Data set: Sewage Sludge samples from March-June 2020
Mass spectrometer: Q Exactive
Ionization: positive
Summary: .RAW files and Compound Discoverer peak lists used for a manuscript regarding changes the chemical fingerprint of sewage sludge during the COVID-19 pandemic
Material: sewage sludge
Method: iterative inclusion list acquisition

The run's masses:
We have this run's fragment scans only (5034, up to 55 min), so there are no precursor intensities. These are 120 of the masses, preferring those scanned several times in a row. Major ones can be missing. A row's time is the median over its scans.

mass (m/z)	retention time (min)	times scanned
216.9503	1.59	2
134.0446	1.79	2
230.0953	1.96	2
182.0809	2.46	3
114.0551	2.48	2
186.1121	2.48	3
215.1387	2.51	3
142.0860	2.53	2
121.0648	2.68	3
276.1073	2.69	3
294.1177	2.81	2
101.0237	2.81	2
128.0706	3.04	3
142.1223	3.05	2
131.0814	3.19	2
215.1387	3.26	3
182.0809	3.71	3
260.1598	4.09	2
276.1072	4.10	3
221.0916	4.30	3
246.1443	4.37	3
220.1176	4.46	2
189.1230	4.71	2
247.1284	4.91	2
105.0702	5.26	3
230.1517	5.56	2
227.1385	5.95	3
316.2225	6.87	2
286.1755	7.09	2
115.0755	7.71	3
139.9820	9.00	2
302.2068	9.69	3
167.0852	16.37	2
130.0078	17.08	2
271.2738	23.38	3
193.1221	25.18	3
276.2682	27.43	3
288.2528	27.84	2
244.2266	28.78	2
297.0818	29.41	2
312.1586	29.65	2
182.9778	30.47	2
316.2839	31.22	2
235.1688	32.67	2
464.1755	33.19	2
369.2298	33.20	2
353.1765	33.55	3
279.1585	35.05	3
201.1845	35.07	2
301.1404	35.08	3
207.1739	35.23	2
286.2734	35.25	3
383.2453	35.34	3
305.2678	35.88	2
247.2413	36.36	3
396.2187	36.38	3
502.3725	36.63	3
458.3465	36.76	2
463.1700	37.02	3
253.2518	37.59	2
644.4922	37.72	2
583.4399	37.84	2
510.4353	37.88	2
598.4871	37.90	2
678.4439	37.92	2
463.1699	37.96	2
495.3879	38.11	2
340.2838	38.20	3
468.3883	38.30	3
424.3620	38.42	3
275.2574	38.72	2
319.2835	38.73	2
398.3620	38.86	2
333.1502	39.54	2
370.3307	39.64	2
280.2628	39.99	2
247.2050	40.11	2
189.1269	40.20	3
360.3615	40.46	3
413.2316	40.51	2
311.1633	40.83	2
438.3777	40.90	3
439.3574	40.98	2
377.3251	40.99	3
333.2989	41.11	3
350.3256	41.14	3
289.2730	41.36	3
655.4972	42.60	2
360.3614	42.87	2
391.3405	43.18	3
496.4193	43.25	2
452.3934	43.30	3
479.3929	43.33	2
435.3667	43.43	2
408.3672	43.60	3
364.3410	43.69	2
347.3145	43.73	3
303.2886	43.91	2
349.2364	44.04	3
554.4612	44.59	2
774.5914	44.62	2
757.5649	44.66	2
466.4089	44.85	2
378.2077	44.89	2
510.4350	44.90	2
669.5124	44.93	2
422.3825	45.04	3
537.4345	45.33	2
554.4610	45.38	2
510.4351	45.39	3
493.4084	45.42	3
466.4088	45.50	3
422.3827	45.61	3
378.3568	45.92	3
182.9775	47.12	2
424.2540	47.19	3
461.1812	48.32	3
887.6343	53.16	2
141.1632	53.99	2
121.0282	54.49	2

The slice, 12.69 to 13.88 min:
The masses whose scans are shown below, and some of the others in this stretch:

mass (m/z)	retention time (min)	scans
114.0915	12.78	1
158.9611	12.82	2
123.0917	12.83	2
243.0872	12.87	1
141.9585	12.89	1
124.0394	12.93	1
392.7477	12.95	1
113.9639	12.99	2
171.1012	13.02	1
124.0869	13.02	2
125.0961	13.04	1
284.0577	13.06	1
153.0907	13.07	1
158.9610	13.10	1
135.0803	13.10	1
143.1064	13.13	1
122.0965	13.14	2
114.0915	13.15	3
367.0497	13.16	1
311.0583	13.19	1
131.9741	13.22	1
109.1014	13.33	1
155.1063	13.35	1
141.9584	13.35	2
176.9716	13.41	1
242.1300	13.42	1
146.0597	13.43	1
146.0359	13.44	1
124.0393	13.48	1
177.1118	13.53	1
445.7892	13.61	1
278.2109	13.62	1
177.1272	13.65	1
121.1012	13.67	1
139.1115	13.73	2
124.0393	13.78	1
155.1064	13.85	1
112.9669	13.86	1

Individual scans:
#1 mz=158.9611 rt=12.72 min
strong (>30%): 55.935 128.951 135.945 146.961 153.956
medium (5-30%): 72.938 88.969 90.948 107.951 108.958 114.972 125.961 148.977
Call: Likely inorganic or metal-containing ion. Estimated probability 0.80.

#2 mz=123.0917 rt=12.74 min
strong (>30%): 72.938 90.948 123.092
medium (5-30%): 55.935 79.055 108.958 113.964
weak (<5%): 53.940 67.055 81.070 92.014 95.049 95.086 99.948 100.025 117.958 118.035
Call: Best ion formula, uncertain: C7H11N2+. This spectrum alone may not be enough to confirm it. Much of the strong signal is not assigned to this ion.

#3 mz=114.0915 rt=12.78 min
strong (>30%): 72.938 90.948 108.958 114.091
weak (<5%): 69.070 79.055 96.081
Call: Best ion formula, uncertain: C6H12NO+. Much of the strong signal is not assigned to this ion.

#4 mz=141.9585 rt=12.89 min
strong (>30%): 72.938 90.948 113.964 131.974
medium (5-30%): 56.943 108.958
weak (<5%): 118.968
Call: Likely inorganic or metal-containing ion. Estimated probability 0.80.

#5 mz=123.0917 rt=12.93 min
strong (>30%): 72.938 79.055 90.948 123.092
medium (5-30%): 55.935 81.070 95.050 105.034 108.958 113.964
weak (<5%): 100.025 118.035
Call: Best ion formula, uncertain: C7H11N2+. This spectrum alone may not be enough to confirm it.

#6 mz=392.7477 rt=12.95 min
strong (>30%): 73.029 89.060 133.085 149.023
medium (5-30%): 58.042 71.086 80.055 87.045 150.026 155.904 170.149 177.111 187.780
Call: By mass alone: 149.023 C8H5O3+, 89.060 C4H9O2+, 87.045 C4H7O2+, 73.029 C3H5O2+. Formula: undetermined. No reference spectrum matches.

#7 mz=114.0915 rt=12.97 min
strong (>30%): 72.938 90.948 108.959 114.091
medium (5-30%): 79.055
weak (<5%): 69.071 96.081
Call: Best ion formula, uncertain: C6H12NO+. Much of the strong signal is not assigned to this ion.

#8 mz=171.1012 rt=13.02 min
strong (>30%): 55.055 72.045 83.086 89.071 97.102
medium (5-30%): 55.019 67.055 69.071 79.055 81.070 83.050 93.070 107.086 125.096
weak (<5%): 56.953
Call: Composition C9H15O3+; not identified further. Estimated probability 1.00. Likely class: Lactones.
Assigned peaks:
- 55.019 C3H3O+
- 55.055 C4H7+
- 67.055 C5H7+
- 69.071 C5H9+
- 79.055 C6H7+ (C3H8O3 lost)
- 81.070 C6H9+ (C3H6O3 lost)
- 83.050 C5H7O+ (C4H8O2 lost)
- 83.086 C6H11+ (C3H4O3 lost)
- 93.070 C7H9+ (C2H6O3 lost)
- 97.102 C7H13+ (C2H2O3 lost)
- 107.086 C8H11+ (CH2O2 + H2O lost)
- 125.096 C8H13O+ (CH2O2 lost)

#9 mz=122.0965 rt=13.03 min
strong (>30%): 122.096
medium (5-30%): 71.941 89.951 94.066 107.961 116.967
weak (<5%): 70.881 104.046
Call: Likely inorganic or metal-containing ion. Estimated probability 0.80.

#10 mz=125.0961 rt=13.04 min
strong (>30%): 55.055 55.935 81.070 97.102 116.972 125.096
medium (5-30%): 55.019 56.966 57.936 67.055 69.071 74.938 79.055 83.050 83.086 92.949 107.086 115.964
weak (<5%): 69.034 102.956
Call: Composition C8H13O+; not identified further. Estimated probability 0.95.
Assigned peaks:
- 55.019 C3H3O+ (C5H10 lost)
- 55.055 C4H7+ (C4H6O lost)
- 67.055 C5H7+ (C3H6O lost)
- 69.034 C4H5O+ (C4H8 lost)
- 69.071 C5H9+ (C3H4O lost)
- 79.055 C6H7+ (C2H6O lost)
- 81.070 C6H9+ (C2H4O lost)
- 83.050 C5H7O+ (C3H6 lost)
- 83.086 C6H11+ (C2H2O lost)
- 97.102 C7H13+ (CO lost)
- 107.086 C8H11+ (H2O lost)
- 125.096 C8H13O+ precursor

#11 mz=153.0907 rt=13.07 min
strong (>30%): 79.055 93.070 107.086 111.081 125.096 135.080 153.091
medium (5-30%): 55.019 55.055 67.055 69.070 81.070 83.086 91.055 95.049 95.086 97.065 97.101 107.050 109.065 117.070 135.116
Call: Composition C9H13O2+; not identified further. Estimated probability 1.00.
Assigned peaks:
- 55.019 C3H3O+ (C6H10O lost)
- 55.055 C4H7+ (C5H6O2 lost)
- 67.055 C5H7+ (C4H6O2 lost)
- 69.070 C5H9+ (C4H4O2 lost)
- 79.055 C6H7+ (C3H6O2 lost)
- 81.070 C6H9+ (C3H4O2 lost)
- 83.086 C6H11+ (C3H2O2 lost)
- 91.055 C7H7+ (C2H6O2 lost)
- 93.070 C7H9+ (C2H4O2 lost)
- 95.049 C6H7O+ (C3H6O lost)
- 95.086 C7H11+ (C2H2O2 lost)
- 97.065 C6H9O+ (C3H4O lost)
- 97.101 C7H13+ (C2O2 lost)
- 107.050 C7H7O+ (C2H6O lost)
- 107.086 C8H11+ (CH2O2 lost)
- 109.065 C7H9O+ (C2H4O lost)
- 111.081 C7H11O+ (C2H2O lost)
- 117.070 C9H9+ (2 H2O lost)
- 125.096 C8H13O+ (CO lost)
- 135.080 C9H11O+ (H2O lost)
- 153.091 C9H13O2+ precursor

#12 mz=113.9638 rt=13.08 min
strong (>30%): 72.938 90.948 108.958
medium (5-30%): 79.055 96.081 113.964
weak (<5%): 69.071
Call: Reads as iron adduct ion (FeC2H4NO+). Estimated probability 0.97.

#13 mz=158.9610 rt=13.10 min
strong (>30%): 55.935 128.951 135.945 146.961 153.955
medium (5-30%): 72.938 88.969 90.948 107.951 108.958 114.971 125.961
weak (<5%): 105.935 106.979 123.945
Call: Likely inorganic or metal-containing ion. Estimated probability 0.80.

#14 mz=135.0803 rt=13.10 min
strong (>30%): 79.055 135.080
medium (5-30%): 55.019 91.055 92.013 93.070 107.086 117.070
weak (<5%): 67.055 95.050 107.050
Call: Composition C9H11O+; not identified further. Estimated probability 1.00.
Assigned peaks:
- 55.019 C3H3O+ (C6H8 lost)
- 67.055 C5H7+ (C4H4O lost)
- 79.055 C6H7+ (C3H4O lost)
- 91.055 C7H7+ (C2H4O lost)
- 93.070 C7H9+ (C2H2O lost)
- 95.050 C6H7O+ (C3H4 lost)
- 107.050 C7H7O+ (C2H4 lost)
- 107.086 C8H11+ (CO lost)
- 117.070 C9H9+ (H2O lost)
- 135.080 C9H11O+ precursor

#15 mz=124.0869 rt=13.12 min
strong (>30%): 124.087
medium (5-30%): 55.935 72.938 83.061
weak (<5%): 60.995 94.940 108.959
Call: Best ion formula, uncertain: C6H10N3+.

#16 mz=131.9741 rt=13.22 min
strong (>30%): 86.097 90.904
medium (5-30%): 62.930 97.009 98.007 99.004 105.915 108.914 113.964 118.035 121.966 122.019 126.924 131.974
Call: Likely inorganic or metal-containing ion. This scan alone may not settle the call. Estimated probability 0.64.

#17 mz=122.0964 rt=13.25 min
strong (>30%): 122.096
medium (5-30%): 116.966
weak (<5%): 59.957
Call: Best ion formula, uncertain: C8H12N+. This scan alone may not settle the call.

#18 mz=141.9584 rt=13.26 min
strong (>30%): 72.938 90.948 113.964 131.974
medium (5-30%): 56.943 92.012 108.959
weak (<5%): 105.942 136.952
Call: Likely inorganic or metal-containing ion. Estimated probability 0.80.

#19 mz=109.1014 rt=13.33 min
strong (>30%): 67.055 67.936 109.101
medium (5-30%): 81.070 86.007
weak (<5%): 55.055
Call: Losses from the precursor: C2H4 to 81.070, C3H6 to 67.055. By mass alone: 81.070 C6H9+. Formula: undetermined. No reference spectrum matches.

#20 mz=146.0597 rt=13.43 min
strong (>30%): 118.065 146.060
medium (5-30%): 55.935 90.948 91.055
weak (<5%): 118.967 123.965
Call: Composition C9H8NO+; not identified further. Estimated probability 1.00.
Assigned peaks:
- 91.055 C7H7+ (C2HNO lost)
- 118.065 C8H8N+ (CO lost)
- 146.060 C9H8NO+ precursor

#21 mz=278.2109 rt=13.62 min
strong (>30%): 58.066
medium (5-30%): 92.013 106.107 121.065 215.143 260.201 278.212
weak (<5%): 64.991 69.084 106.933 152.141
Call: C17H27NO2, seen as [M+H]+; assigned to Venlafaxine, COc1ccc(C(CN(C)C)C2(O)CCCCC2)cc1. Estimated probability 0.92. Likely class: Phenol ethers.
Ranked candidates for C17H27NO2 [M+H]+:
- Venlafaxine, COc1ccc(C(CN(C)C)C2(O)CCCCC2)cc1 (0.92)
- not listed (0.08)
Assigned peaks:
- 58.066 C3H8N+ dimethyliminium
- 121.065 C8H9O+
- 215.143 C15H19O+
- 260.201 C17H26NO+ (H2O lost)
- 278.212 C17H28NO2+ precursor

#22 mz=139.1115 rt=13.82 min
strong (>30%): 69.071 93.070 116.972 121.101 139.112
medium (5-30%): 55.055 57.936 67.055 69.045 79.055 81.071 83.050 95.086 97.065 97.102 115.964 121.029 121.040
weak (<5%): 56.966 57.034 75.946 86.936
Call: Composition C9H15O+; not identified further. Estimated probability 1.00.
Assigned peaks:
- 55.055 C4H7+ (C5H8O lost)
- 57.034 C3H5O+ (C6H10 lost)
- 67.055 C5H7+ (C4H8O lost)
- 69.071 C5H9+ (C4H6O lost)
- 79.055 C6H7+ (C3H8O lost)
- 81.071 C6H9+ (C3H6O lost)
- 83.050 C5H7O+ (C4H8 lost)
- 93.070 C7H9+ (C2H6O lost)
- 95.086 C7H11+ (C2H4O lost)
- 97.065 C6H9O+ (C3H6 lost)
- 97.102 C7H13+ (C2H2O lost)
- 121.101 C9H13+ (H2O lost)
- 139.112 C9H15O+ precursor

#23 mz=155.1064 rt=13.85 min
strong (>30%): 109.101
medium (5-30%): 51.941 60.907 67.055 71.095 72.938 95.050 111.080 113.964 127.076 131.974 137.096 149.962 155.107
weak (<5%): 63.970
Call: C9H15O2+; most likely C9H14O2 as [M+H]+. No structure assigned. Estimated probability 0.87.
Assigned peaks:
- 67.055 C5H7+ (C4H8O2 lost)
- 95.050 C6H7O+ (C3H8O lost)
- 109.101 C8H13+ (CH2O2 lost)
- 111.080 C7H11O+ (C2H4O lost)
- 127.076 C7H11O2+ (C2H4 lost)
- 137.096 C9H13O+ (H2O lost)
- 155.107 C9H15O2+ precursor

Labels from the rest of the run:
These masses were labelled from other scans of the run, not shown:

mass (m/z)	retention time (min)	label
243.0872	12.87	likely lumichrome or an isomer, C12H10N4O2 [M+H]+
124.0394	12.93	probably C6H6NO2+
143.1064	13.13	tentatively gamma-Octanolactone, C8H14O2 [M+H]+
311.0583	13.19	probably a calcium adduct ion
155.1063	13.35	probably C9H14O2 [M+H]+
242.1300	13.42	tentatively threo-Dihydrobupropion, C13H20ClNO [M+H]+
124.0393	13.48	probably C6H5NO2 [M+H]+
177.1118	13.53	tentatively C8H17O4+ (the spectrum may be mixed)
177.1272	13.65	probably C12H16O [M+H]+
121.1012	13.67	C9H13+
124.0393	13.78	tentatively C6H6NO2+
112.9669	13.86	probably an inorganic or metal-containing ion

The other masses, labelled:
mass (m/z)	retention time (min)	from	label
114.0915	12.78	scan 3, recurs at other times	tentatively C6H12NO+ (the spectrum may be mixed) (perhaps background, or a peak's tail)
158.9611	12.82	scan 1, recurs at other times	probably an inorganic or metal-containing ion (perhaps background, or a peak's tail)
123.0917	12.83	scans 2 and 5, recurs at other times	tentatively C7H11N2+ (the spectrum may be mixed) (perhaps background, or a peak's tail)
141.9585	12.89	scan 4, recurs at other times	probably an inorganic or metal-containing ion (perhaps background, or a peak's tail)
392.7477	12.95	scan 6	unknown
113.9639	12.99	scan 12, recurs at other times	probably an iron adduct ion (perhaps background, or a peak's tail)
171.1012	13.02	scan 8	C9H15O3+
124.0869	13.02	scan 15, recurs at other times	tentatively C6H10N3+ (perhaps background, or a peak's tail)
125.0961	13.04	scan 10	C8H13O+
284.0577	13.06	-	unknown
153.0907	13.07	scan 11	C9H13O2+
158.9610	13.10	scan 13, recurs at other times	probably an inorganic or metal-containing ion (perhaps background, or a peak's tail)
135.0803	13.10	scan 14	C9H11O+
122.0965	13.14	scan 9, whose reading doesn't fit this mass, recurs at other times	unknown (perhaps background, or a peak's tail)
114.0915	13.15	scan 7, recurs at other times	tentatively C6H12NO+ (the spectrum may be mixed) (perhaps background, or a peak's tail)
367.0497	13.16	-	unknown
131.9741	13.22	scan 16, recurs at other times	probably an inorganic or metal-containing ion (perhaps background, or a peak's tail)
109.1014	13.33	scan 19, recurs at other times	unknown (perhaps background, or a peak's tail)
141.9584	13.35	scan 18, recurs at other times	probably an inorganic or metal-containing ion (perhaps background, or a peak's tail)
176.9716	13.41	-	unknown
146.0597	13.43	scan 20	C9H8NO+
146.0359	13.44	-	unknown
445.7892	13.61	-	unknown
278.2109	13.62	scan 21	Venlafaxine, C17H27NO2 [M+H]+
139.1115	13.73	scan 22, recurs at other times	C9H15O+ (perhaps background, or a peak's tail)
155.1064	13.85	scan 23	probably C9H14O2 [M+H]+